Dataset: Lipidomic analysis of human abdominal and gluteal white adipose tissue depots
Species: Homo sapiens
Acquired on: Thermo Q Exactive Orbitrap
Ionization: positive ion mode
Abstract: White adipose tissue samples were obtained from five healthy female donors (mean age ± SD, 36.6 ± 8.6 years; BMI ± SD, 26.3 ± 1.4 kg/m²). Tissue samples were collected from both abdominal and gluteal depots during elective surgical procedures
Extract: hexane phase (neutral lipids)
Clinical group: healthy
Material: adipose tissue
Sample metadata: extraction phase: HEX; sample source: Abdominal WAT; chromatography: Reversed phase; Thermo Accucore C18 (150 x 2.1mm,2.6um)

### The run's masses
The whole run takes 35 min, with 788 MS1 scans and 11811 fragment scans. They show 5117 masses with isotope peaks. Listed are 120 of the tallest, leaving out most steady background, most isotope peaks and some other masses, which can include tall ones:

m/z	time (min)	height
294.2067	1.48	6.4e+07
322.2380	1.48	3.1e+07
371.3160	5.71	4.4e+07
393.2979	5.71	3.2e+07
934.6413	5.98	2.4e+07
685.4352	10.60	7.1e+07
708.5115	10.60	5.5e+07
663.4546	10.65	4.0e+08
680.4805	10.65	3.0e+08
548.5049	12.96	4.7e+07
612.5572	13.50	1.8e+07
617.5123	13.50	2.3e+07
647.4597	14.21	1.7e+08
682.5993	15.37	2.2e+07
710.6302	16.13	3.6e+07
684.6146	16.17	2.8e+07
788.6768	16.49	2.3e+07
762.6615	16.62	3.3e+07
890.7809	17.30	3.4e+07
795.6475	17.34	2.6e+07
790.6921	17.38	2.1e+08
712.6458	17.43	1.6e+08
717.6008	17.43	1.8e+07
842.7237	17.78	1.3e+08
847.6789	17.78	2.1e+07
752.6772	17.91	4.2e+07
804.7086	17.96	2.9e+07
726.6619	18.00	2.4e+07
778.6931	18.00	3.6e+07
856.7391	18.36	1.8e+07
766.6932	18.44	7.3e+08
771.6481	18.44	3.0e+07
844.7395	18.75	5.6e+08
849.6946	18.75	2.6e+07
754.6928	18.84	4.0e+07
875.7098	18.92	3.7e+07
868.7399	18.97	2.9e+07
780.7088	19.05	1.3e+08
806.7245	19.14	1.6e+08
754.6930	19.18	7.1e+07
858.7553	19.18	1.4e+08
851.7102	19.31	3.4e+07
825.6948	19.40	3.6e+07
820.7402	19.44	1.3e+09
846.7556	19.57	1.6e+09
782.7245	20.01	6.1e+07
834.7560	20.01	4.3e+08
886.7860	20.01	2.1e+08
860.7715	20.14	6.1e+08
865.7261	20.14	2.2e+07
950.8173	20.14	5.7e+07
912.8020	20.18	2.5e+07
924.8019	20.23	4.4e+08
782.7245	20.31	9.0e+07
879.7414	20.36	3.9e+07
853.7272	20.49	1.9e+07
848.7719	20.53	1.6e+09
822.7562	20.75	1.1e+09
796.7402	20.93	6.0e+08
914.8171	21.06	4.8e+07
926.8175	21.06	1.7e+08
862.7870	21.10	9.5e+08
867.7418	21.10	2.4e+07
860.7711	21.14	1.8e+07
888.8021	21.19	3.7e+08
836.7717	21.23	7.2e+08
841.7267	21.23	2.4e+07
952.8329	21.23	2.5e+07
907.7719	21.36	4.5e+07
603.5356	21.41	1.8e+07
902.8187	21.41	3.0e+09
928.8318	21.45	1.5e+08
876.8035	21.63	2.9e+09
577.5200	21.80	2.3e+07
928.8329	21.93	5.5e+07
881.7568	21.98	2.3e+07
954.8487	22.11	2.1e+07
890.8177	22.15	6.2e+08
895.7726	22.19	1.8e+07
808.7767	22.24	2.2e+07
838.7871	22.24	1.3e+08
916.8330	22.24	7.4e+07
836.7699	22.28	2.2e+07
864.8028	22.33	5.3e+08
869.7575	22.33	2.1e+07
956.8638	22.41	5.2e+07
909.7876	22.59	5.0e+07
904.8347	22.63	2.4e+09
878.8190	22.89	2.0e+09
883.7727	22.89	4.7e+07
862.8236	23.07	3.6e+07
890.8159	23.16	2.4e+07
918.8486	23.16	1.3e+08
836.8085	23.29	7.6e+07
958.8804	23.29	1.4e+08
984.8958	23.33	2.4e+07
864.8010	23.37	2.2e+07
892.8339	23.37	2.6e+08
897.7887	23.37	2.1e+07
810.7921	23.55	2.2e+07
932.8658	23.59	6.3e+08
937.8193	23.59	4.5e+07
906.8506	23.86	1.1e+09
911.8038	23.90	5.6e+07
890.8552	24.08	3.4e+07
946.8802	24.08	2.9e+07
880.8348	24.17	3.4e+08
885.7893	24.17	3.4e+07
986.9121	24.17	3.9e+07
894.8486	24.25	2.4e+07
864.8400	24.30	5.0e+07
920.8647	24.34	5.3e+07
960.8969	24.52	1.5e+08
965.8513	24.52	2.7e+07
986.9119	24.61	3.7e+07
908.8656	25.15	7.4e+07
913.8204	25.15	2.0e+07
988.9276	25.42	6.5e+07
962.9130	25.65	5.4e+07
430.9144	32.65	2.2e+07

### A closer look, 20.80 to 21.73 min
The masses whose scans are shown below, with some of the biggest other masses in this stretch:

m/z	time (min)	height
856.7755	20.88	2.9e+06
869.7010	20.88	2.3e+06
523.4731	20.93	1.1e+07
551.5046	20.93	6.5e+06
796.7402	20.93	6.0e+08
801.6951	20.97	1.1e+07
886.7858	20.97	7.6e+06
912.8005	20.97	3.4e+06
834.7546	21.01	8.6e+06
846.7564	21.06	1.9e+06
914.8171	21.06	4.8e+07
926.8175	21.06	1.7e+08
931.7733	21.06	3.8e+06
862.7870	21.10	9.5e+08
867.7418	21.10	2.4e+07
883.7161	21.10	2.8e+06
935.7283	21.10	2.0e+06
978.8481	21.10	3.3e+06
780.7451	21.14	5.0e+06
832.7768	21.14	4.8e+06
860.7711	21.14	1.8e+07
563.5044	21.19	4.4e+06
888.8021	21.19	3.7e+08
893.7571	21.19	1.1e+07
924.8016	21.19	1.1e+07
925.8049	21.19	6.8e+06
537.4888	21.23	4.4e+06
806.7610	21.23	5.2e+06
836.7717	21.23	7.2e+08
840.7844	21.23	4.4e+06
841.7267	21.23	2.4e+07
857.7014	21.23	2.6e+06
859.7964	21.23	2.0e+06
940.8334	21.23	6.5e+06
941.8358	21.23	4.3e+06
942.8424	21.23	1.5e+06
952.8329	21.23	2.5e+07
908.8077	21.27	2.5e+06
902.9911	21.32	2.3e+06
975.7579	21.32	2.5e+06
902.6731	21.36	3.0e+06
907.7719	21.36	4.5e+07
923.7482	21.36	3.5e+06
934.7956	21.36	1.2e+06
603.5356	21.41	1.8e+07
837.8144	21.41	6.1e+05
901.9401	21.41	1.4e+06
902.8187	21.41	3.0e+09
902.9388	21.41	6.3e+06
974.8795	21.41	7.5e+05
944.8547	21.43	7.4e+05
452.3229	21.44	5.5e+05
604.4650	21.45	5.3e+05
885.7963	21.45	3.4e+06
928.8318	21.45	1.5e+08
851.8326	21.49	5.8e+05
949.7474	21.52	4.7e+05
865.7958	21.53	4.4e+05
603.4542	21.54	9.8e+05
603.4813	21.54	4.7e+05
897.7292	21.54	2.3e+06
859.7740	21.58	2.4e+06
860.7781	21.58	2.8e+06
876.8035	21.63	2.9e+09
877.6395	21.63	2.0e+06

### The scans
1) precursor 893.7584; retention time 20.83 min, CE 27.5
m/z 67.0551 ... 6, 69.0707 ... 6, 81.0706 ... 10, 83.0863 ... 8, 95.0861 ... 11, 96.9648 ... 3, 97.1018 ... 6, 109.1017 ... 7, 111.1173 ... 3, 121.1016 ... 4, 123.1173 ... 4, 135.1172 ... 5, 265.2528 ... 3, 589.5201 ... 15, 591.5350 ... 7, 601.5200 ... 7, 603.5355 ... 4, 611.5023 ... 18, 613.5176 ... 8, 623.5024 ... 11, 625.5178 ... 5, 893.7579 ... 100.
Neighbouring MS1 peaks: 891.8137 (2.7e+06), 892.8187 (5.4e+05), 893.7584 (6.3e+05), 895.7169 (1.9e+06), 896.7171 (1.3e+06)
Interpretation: C56H102NaO6+; most likely C56H102O6 as [M+Na]+. No structure assigned.
Peak assignments: 67.0551: C5H7+; 69.0707: C5H9+; 81.0706: C6H9+; 83.0863: C6H11+; 95.0861: C7H11+; 97.1018: C7H13+; 109.1017: C8H13+; 111.1173: C8H15+; 591.5350: C36H72NaO4+; 611.5023: C38H68NaO4+; 613.5176: C38H70NaO4+; 623.5024: C39H68NaO4+; 625.5178: C39H70NaO4+; 893.7579: C56H102NaO6+ (precursor)

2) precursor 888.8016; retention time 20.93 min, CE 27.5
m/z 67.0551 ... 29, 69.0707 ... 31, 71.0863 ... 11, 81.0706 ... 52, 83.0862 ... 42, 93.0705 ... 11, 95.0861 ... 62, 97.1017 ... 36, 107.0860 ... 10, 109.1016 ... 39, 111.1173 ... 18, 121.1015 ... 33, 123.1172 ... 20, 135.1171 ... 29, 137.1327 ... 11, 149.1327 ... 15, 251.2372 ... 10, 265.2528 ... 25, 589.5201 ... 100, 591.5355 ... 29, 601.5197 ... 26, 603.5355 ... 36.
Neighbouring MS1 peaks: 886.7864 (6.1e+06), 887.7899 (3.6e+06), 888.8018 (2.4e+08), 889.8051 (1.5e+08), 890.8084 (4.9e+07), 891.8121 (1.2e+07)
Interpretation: Comes out with scan 1, and the two masses fit one molecule, C56H102O6, as [M+Na]+ there and [M+NH4]+ here. Level 3: TG 53:3 | C56H102O6 | [M+NH4]+.
Peak assignments: 67.0551: C5H7+; 69.0707: C5H9+; 71.0863: C5H11+; 81.0706: C6H9+; 83.0862: C6H11+; 93.0705: C7H9+; 95.0861: C7H11+; 97.1017: C7H13+; 107.0860: C8H11+; 109.1016: C8H13+; 111.1173: C8H15+; 137.1327: C10H17+; 149.1327: C11H17+; 251.2372: C17H31O+; 589.5201: C38H69O4+; 591.5355: C38H71O4+; 603.5355: C39H71O4+

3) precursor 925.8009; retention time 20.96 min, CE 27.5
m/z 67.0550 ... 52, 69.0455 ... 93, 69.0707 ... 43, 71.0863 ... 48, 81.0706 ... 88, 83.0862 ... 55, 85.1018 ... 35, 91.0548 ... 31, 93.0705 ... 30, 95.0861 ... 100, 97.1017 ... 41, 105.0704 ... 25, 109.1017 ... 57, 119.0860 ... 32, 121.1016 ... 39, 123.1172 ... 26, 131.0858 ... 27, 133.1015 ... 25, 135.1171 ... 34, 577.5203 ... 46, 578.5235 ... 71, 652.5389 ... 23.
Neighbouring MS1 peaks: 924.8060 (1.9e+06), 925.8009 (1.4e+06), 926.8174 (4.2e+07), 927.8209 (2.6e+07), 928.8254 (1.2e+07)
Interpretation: Fragments with one fitting formula: 133.1015 C10H13+, 131.0858 C10H11+, 119.0860 C9H11+, 109.1017 C8H13+, 105.0704 C8H9+, 97.1017 C7H13+, 95.0861 C7H11+, 93.0705 C7H9+, 91.0548 C7H7+, 85.1018 C6H13+, 83.0862 C6H11+, 81.0706 C6H9+, 71.0863 C5H11+, 69.0707 C5H9+, 69.0455 C3H5N2+, 67.0550 C5H7+. No confident formula. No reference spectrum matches.

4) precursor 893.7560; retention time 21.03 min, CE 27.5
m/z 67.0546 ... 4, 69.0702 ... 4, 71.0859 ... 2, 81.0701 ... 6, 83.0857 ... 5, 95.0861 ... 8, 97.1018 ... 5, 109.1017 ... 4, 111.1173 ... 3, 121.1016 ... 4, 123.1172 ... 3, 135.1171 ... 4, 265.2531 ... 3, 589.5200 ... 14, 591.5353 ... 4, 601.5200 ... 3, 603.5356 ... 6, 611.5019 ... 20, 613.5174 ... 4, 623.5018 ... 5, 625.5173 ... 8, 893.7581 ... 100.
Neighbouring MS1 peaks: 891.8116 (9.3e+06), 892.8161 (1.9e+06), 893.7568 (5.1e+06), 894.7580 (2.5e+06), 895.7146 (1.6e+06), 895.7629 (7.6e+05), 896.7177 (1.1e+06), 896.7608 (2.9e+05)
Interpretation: Appears at about the same time as scan 2, and the two masses fit one molecule, C56H102O6, as [M+NH4]+ there and [M+Na]+ here. So this ion is probably C56H102NaO6+.
Peak assignments: 67.0546: C5H7+; 69.0702: C5H9+; 71.0859: C5H11+; 81.0701: C6H9+; 83.0857: C6H11+; 95.0861: C7H11+; 97.1018: C7H13+; 109.1017: C8H13+; 111.1173: C8H15+; 265.2531: C18H33O+; 591.5353: C36H72NaO4+; 611.5019: C38H68NaO4+; 623.5018: C39H68NaO4+; 893.7581: C56H102NaO6+ (precursor)

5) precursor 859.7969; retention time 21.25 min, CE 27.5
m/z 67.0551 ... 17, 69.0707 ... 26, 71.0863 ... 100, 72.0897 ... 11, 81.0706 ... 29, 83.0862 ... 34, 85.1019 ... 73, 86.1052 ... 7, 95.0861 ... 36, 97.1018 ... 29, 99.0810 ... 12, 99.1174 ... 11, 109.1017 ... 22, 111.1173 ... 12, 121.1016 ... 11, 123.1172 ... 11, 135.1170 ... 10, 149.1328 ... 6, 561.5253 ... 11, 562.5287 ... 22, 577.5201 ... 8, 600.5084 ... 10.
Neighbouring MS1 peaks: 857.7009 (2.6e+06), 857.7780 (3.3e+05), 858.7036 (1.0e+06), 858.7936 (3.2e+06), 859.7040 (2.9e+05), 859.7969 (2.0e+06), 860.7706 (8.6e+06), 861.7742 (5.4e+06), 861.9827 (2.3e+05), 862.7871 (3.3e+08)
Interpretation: Fragments with one fitting formula: 149.1328 C11H17+, 111.1173 C8H15+, 109.1017 C8H13+, 99.1174 C7H15+, 99.0810 C6H11O+, 97.1018 C7H13+, 95.0861 C7H11+, 85.1019 C6H13+, 83.0862 C6H11+, 81.0706 C6H9+, 71.0863 C5H11+, 69.0707 C5H9+, 67.0551 C5H7+. No confident formula. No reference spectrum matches.

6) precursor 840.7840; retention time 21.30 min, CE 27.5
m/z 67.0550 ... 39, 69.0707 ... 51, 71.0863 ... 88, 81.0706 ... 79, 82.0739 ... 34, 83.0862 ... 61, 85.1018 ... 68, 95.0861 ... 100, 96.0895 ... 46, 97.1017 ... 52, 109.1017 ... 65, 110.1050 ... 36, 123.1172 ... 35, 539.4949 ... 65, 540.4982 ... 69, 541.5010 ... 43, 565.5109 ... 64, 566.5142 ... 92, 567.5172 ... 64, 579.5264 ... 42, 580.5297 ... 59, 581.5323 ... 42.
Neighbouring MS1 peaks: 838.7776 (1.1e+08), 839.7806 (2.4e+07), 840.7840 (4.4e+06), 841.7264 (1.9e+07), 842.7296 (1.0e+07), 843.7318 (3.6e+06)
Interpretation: Fragments with one fitting formula: 109.1017 C8H13+, 97.1017 C7H13+, 95.0861 C7H11+, 85.1018 C6H13+, 83.0862 C6H11+, 81.0706 C6H9+, 71.0863 C5H11+, 69.0707 C5H9+, 67.0550 C5H7+. No confident formula. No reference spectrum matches.

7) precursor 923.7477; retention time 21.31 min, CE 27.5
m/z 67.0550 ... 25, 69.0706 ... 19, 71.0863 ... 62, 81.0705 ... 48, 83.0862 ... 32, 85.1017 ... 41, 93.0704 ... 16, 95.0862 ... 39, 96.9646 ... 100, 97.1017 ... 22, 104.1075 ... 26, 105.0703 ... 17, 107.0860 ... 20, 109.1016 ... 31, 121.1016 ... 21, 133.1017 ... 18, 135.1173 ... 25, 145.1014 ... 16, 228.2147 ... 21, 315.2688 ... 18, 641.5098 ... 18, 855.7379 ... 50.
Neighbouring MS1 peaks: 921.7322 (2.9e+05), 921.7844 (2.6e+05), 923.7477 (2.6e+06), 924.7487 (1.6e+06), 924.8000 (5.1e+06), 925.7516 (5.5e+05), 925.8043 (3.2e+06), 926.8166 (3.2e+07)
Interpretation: Composition C57H104KO6+; not identified further. This ion alone may not settle the call.
Peak assignments: 67.0550: C5H7+; 69.0706: C5H9+; 71.0863: C5H11+; 81.0705: C6H9+; 83.0862: C6H11+; 85.1017: C6H13+; 93.0704: C7H9+; 95.0862: C7H11+; 97.1017: C7H13+; 105.0703: C8H9+; 107.0860: C8H11+; 109.1016: C8H13+; 133.1017: C10H13+; 145.1014: C11H13+; 315.2688: C22H35O+

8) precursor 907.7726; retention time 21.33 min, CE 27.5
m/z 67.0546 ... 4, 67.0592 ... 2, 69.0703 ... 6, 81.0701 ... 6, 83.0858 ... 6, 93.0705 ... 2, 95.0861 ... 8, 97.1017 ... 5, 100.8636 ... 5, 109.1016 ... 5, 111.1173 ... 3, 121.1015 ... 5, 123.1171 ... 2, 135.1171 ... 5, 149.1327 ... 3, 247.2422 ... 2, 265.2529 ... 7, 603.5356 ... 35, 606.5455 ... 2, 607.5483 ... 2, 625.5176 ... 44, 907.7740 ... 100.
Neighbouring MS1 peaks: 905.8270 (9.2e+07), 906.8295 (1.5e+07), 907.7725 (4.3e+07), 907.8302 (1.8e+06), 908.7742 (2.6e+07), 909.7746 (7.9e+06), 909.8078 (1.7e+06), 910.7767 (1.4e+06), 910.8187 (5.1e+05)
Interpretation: Appears at about the same time as scan 7, and together they fit one molecule, C57H104O6, as [M+K]+ there and [M+Na]+ here. C57H104O6, [M+Na]+: TG 54:3 or an isomer (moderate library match).
Peak assignments: 69.0703: C5H9+; 81.0701: C6H9+; 83.0858: C6H11+; 93.0705: C7H9+; 95.0861: C7H11+; 97.1017: C7H13+; 109.1016: C8H13+; 111.1173: C8H15+; 149.1327: C11H17+; 625.5176: C39H70NaO4+; 907.7740: C57H104NaO6+ (precursor)

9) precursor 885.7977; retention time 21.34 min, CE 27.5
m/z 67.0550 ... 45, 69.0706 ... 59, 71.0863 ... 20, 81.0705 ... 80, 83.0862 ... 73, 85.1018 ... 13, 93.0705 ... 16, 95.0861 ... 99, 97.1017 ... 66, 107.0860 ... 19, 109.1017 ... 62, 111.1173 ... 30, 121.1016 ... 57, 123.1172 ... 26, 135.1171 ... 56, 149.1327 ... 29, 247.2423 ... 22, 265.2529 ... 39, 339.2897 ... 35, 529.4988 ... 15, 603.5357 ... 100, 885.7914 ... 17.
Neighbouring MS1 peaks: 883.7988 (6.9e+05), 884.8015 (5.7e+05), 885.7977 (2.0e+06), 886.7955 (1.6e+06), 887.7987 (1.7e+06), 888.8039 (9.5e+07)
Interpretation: Fragments with one fitting formula: 149.1327 C11H17+, 111.1173 C8H15+, 109.1017 C8H13+, 107.0860 C8H11+, 97.1017 C7H13+, 95.0861 C7H11+, 93.0705 C7H9+, 85.1018 C6H13+, 83.0862 C6H11+, 81.0705 C6H9+, 71.0863 C5H11+, 69.0706 C5H9+, 67.0550 C5H7+. No confident formula. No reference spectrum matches.

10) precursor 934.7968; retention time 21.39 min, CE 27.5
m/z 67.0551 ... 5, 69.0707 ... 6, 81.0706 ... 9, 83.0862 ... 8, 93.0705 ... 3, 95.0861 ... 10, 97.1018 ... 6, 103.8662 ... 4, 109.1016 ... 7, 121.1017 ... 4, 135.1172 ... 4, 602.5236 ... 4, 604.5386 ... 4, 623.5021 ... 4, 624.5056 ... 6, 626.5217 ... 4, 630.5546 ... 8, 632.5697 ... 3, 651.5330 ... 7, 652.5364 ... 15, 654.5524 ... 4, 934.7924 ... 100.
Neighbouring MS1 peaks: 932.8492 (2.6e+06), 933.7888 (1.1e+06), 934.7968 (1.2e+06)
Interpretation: Fragments with one fitting formula: 109.1016 C8H13+, 97.1018 C7H13+, 95.0861 C7H11+, 93.0705 C7H9+, 83.0862 C6H11+, 81.0706 C6H9+, 69.0707 C5H9+, 67.0551 C5H7+. No confident formula. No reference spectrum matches.

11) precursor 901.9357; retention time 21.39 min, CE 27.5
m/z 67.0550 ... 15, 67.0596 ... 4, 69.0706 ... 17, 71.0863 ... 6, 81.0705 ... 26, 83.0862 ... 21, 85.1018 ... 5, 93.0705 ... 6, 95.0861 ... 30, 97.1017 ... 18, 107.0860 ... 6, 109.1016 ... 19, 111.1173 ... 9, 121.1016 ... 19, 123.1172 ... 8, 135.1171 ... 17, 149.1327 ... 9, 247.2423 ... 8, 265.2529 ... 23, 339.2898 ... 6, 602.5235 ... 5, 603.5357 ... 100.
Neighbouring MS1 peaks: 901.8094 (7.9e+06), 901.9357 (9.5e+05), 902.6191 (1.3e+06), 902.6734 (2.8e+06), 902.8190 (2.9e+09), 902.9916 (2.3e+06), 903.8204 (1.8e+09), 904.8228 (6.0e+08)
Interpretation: Fragments with one fitting formula: 149.1327 C11H17+, 111.1173 C8H15+, 109.1016 C8H13+, 107.0860 C8H11+, 97.1017 C7H13+, 95.0861 C7H11+, 93.0705 C7H9+, 83.0862 C6H11+, 81.0705 C6H9+, 71.0863 C5H11+, 69.0706 C5H9+, 67.0550 C5H7+. No confident formula. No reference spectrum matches. The spectrum may be mixed.

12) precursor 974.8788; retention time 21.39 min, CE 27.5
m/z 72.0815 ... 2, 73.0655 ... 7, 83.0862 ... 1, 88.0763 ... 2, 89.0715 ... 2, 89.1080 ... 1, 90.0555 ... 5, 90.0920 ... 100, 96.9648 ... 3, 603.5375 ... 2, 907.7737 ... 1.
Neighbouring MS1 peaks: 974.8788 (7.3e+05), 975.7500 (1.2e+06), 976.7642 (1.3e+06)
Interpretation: Fragments with one fitting formula: 90.0920 C4H12NO+, 73.0655 C4H9O+. No confident formula. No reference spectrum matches.

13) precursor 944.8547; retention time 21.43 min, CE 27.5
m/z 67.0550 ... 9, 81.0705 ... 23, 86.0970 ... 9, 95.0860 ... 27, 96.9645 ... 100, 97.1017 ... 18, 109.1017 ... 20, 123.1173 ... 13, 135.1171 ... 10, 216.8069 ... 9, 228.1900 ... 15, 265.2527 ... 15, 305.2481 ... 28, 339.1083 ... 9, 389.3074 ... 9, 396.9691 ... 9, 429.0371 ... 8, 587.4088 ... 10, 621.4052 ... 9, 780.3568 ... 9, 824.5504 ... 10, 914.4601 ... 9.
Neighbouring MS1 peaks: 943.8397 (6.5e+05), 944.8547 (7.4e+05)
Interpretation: Best ion formula, uncertain: C60H112NO6+. The selected precursor is its M+2 isotope peak.

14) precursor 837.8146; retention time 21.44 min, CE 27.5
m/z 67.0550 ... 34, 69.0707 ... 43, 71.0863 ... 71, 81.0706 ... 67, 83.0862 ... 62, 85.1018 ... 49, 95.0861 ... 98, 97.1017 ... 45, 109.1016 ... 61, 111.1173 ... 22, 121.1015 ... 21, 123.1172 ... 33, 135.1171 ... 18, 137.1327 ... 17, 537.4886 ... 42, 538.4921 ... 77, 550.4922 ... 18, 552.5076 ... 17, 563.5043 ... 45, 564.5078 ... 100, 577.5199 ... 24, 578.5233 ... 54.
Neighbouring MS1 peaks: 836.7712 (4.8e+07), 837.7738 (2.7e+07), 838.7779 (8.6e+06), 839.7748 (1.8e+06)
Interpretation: Fragments with one fitting formula: 137.1327 C10H17+, 111.1173 C8H15+, 109.1016 C8H13+, 97.1017 C7H13+, 95.0861 C7H11+, 85.1018 C6H13+, 83.0862 C6H11+, 81.0706 C6H9+, 71.0863 C5H11+, 69.0707 C5H9+, 67.0550 C5H7+. No confident formula. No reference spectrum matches. The spectrum may be mixed.

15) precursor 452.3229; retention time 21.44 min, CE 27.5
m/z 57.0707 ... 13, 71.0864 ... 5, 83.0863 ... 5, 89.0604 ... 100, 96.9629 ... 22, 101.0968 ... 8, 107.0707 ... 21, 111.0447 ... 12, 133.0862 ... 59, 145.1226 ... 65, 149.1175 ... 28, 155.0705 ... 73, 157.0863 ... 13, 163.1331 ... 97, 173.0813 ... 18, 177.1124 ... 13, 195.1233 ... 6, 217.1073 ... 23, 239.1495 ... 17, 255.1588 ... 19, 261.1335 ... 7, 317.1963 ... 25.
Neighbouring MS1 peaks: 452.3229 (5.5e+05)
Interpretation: Likely Bis[2-(2-butoxyethoxy)ethyl] hexandioate, CCCCOCCOCCOC(=O)CCCCC(=O)OCCOCCOCCCC (C22H42O8, [M+NH4]+).
Chance of each structure for C22H42O8 [M+NH4]+: Bis[2-(2-butoxyethoxy)ethyl] hexandioate, CCCCOCCOCCOC(=O)CCCCC(=O)OCCOCCOCCCC, p=72%; none of these, p=28%
Peak assignments: 57.0707: C4H9+ (piece *CCCC); 71.0864: C5H11+; 83.0863: C6H11+; 89.0604: C4H9O2+; 101.0968: C6H13O+ (piece *CCOCCCC); 107.0707: C4H11O3+; 111.0447: C6H7O2+; 133.0862: C6H13O3+; 145.1226: C8H17O2+ (piece *CCOCCOCCCC); 149.1175: C7H17O3+; 155.0705: C8H11O3+; 157.0863: C8H13O3+; 163.1331: C8H19O3+ (piece *OCCOCCOCCCC); 173.0813: C8H13O4+; 177.1124: C8H17O4+; 195.1233: C8H19O5+; 217.1073: C10H17O5+; 239.1495: C10H23O6+

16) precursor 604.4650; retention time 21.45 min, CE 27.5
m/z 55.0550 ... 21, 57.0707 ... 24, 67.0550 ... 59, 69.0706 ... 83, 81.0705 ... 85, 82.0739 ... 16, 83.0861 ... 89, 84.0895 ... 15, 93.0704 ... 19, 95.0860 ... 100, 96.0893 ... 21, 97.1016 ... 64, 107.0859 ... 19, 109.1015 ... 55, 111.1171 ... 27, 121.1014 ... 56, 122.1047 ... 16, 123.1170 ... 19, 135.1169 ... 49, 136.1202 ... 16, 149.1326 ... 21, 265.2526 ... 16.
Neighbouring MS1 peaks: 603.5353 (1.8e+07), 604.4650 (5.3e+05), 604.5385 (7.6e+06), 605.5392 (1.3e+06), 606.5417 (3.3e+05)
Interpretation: Fragments with one fitting formula: 111.1171 C8H15+, 109.1015 C8H13+, 107.0859 C8H11+, 97.1016 C7H13+, 95.0860 C7H11+, 93.0704 C7H9+, 83.0861 C6H11+, 81.0705 C6H9+, 69.0706 C5H9+, 67.0550 C5H7+, 57.0707 C4H9+, 55.0550 C4H7+. No confident formula. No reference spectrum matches. The spectrum may be mixed.

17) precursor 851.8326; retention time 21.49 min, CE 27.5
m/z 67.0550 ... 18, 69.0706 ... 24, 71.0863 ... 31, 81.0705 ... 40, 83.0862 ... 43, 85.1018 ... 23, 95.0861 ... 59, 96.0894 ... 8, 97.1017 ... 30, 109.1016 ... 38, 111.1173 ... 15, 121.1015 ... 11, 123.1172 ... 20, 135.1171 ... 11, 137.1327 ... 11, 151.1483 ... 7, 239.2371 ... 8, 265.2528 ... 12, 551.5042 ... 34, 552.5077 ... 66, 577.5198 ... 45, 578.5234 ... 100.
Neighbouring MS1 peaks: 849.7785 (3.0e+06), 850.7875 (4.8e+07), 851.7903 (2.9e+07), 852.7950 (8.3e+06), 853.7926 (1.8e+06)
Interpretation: Fragments with one fitting formula: 137.1327 C10H17+, 111.1173 C8H15+, 109.1016 C8H13+, 97.1017 C7H13+, 95.0861 C7H11+, 85.1018 C6H13+, 83.0862 C6H11+, 81.0705 C6H9+, 71.0863 C5H11+, 69.0706 C5H9+, 67.0550 C5H7+. No confident formula. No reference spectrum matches. The spectrum may be mixed.

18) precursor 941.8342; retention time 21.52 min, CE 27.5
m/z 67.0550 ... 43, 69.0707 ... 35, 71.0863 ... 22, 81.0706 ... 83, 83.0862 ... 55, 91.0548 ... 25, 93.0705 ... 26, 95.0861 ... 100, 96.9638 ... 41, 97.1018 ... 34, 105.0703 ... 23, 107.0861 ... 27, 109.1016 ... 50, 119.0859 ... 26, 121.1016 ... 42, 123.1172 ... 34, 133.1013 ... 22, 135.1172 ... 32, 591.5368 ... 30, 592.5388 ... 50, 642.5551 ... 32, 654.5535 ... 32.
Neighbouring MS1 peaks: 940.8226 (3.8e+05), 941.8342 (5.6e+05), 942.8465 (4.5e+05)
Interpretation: Best ion formula, uncertain: C60H110NO6+.

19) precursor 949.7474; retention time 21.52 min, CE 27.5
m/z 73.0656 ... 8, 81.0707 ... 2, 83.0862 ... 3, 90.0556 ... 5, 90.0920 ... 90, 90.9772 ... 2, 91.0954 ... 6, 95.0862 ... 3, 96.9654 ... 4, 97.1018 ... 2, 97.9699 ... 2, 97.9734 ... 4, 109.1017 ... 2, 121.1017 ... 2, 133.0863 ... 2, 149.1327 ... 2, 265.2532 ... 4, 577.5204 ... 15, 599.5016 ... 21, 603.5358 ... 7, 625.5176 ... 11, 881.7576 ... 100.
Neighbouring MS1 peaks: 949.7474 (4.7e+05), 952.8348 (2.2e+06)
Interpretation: Fragments with one fitting formula: 90.0920 C4H12NO+, 90.0556 C3H8NO2+, 73.0656 C4H9O+. No confident formula. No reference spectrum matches.

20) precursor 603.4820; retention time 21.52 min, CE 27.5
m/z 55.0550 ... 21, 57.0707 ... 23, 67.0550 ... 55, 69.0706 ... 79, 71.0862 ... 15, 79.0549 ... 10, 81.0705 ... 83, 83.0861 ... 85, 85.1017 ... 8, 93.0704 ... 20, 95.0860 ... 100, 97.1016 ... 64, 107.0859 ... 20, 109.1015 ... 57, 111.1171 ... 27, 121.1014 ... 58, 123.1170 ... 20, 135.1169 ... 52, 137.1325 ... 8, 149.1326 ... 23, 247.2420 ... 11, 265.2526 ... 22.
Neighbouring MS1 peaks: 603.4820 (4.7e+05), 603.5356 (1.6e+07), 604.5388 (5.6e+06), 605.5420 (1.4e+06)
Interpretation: Fragments with one fitting formula: 111.1171 C8H15+, 109.1015 C8H13+, 107.0859 C8H11+, 97.1016 C7H13+, 95.0860 C7H11+, 93.0704 C7H9+, 85.1017 C6H13+, 83.0861 C6H11+, 81.0705 C6H9+, 79.0549 C6H7+, 71.0862 C5H11+, 69.0706 C5H9+, 67.0550 C5H7+, 57.0707 C4H9+, 55.0550 C4H7+. Ranked ion formulas (unconfirmed): C34H67O8+, score 0.24. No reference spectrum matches. The spectrum may be mixed.

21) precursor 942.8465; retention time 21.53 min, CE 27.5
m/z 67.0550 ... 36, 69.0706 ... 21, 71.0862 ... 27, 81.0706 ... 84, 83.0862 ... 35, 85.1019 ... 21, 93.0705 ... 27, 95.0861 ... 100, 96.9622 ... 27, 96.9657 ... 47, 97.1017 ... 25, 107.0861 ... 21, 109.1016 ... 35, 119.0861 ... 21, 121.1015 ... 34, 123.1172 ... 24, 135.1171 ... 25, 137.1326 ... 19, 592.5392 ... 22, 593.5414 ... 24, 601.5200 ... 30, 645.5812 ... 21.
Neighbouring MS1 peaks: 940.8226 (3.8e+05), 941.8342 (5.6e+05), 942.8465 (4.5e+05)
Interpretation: Best ion formula, uncertain: C60H112NO6+.
Peak assignments: 67.0550: C5H7+; 69.0706: C5H9+; 71.0862: C5H11+; 81.0706: C6H9+; 83.0862: C6H11+; 85.1019: C6H13+; 93.0705: C7H9+; 95.0861: C7H11+; 97.1017: C7H13+; 107.0861: C8H11+; 109.1016: C8H13+; 119.0861: C9H11+; 137.1326: C10H17+; 601.5200: C39H69O4+

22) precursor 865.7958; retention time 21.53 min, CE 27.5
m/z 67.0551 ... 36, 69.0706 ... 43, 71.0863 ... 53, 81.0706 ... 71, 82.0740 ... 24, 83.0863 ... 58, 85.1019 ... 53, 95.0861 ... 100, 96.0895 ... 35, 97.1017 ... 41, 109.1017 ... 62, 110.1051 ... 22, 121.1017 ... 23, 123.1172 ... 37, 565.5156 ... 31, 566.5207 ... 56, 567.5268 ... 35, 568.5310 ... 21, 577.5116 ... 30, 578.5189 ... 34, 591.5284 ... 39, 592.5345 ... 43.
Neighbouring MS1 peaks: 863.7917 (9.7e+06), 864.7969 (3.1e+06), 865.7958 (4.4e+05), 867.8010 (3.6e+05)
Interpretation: Composition C53H105N2O6+; not identified further. This ion alone may not settle the call.
Peak assignments: 67.0551: C5H7+; 69.0706: C5H9+; 71.0863: C5H11+; 81.0706: C6H9+; 83.0863: C6H11+; 85.1019: C6H13+; 95.0861: C7H11+; 97.1017: C7H13+; 109.1017: C8H13+; 568.5310: C35H70NO4+; 578.5189: C36H68NO4+; 592.5345: C37H70NO4+

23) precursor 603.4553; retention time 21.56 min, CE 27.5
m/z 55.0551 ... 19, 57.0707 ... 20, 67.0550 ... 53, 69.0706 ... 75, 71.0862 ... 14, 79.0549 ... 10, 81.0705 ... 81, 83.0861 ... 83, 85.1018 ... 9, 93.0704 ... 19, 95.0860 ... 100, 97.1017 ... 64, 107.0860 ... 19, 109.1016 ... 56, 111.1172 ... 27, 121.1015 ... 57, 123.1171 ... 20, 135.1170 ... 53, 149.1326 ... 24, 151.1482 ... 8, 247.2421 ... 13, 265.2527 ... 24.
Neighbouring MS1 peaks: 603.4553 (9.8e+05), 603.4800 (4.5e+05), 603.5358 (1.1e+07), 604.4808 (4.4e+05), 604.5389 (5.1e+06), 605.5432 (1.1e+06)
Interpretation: Fragments with one fitting formula: 111.1172 C8H15+, 109.1016 C8H13+, 107.0860 C8H11+, 97.1017 C7H13+, 95.0860 C7H11+, 93.0704 C7H9+, 85.1018 C6H13+, 83.0861 C6H11+, 81.0705 C6H9+, 79.0549 C6H7+, 71.0862 C5H11+, 69.0706 C5H9+, 67.0550 C5H7+, 57.0707 C4H9+, 55.0551 C4H7+. Ranked ion formulas (unconfirmed): C44H59O+, score 0.15. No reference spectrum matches. The spectrum may be mixed.

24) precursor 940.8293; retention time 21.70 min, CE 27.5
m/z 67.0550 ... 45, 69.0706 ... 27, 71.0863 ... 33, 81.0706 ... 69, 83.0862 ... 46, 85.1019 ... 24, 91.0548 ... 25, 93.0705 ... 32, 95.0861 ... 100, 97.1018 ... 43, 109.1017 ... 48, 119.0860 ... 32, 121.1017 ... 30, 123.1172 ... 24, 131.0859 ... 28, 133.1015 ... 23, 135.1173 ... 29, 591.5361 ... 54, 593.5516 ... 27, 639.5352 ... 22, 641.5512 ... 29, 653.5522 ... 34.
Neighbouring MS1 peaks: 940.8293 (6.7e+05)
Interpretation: C60H110NO6+; most likely C60H106O6 as [M+NH4]+. No structure assigned.
Peak assignments: 67.0550: C5H7+; 69.0706: C5H9+; 71.0863: C5H11+; 81.0706: C6H9+; 83.0862: C6H11+; 85.1019: C6H13+; 91.0548: C7H7+; 93.0705: C7H9+; 95.0861: C7H11+; 97.1018: C7H13+; 109.1017: C8H13+; 119.0860: C9H11+; 131.0859: C10H11+; 133.1015: C10H13+; 591.5361: C38H71O4+; 593.5516: C38H73O4+; 641.5512: C42H73O4+; 653.5522: C43H73O4+

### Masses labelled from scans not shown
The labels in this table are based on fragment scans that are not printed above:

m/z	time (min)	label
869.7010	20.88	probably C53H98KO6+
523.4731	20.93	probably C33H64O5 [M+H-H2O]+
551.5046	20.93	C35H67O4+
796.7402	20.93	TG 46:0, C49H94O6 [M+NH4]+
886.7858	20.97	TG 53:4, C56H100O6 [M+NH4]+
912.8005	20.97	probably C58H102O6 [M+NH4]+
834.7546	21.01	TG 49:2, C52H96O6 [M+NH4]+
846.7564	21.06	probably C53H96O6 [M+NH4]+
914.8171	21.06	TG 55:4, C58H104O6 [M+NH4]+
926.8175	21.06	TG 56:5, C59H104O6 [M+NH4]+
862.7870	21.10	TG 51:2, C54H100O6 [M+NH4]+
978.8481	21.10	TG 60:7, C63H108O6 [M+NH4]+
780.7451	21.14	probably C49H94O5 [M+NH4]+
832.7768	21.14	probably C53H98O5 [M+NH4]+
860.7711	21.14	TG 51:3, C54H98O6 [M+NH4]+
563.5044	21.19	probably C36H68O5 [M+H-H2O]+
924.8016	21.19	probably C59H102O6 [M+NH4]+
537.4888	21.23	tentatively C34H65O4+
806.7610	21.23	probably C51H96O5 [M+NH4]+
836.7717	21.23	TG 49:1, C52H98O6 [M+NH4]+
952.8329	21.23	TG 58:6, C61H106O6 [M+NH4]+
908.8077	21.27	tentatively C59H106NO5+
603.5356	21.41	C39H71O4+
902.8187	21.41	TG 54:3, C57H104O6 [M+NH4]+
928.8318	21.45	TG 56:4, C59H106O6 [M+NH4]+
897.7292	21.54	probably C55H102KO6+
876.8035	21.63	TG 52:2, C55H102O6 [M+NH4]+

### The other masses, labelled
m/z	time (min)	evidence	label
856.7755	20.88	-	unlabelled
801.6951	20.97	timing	probably [M+Na]+ of the molecule that gives 796.7402 (TG 46:0)
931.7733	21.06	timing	probably [M+Na]+ of the molecule that gives 926.8175 (TG 56:5)
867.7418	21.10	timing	probably [M+Na]+ of the molecule that gives 862.7870 (TG 51:2)
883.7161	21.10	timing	probably [M+K]+ of the molecule that gives 862.7870 (TG 51:2)
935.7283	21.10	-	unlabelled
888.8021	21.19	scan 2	TG 53:3, C56H102O6 [M+NH4]+
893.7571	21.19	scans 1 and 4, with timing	probably [M+Na]+ of the molecule that gives 888.8021 (TG 53:3)
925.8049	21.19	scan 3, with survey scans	probably an isotope peak of 924.8016
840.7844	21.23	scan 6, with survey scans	probably an isotope peak of 836.7717
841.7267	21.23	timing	probably [M+Na]+ of the molecule that gives 836.7717 (TG 49:1)
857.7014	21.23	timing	probably [M+K]+ of the molecule that gives 836.7717 (TG 49:1)
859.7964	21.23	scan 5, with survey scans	probably an isotope peak of 858.7925
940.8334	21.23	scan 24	probably C60H106O6 [M+NH4]+
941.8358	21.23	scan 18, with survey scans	probably an isotope peak of 940.8334
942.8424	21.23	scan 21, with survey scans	probably an isotope peak of 940.8334, and not the ion that its scan alone suggests
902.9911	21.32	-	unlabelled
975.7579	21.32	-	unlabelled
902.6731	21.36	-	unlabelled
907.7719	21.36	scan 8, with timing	probably [M+Na]+ of the molecule that gives 902.8187 (TG 54:3)
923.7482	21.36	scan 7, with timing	probably [M+K]+ of the molecule that gives 902.8187 (TG 54:3)
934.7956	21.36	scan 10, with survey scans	probably an isotope peak of 933.7884
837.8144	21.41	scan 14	unlabelled
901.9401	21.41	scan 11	unlabelled
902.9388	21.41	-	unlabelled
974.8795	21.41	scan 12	unlabelled
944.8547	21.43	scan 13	perhaps an isotope peak of C60H112NO6+
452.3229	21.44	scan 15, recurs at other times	likely Bis[2-(2-butoxyethoxy)ethyl] hexandioate, C22H42O8 [M+NH4]+, usually a lab contaminant (perhaps background, or a peak's tail)
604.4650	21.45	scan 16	unlabelled
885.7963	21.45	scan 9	unlabelled
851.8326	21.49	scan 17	unlabelled
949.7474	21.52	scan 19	unlabelled
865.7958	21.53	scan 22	probably C53H105N2O6+
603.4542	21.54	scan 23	unlabelled
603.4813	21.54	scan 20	unlabelled
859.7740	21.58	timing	probably [M+H]+ of the molecule that gives 876.8035 (TG 52:2)
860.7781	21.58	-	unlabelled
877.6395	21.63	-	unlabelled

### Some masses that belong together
- At 20.93 min, 2 masses probably come from one molecule, TG 46:0 (C49H94O6): 796.7402 [M+NH4]+ and 801.6951 [M+Na]+.
- At 21.06 min, 2 masses probably come from one molecule, TG 56:5 (C59H104O6): 926.8175 [M+NH4]+ and 931.7733 [M+Na]+.
- At 21.10 min, 3 masses probably come from one molecule, TG 51:2 (C54H100O6): 862.7870 [M+NH4]+, 867.7418 [M+Na]+ and 883.7161 [M+K]+.
- At 21.19 min, 2 masses probably come from one molecule, TG 53:3 (C56H102O6): 888.8021 [M+NH4]+ and 893.7571 [M+Na]+.
- At 21.23 min, 3 masses probably come from one molecule, TG 49:1 (C52H98O6): 836.7717 [M+NH4]+, 841.7267 [M+Na]+ and 857.7014 [M+K]+.
- At 21.41 min, 3 masses probably come from one molecule, TG 54:3 (C57H104O6): 902.8187 [M+NH4]+, 907.7719 [M+Na]+ and 923.7482 [M+K]+.
- At 21.63 min, 2 masses probably come from one molecule, TG 52:2 (C55H102O6): 876.8035 [M+NH4]+ and 859.7740 [M+H]+.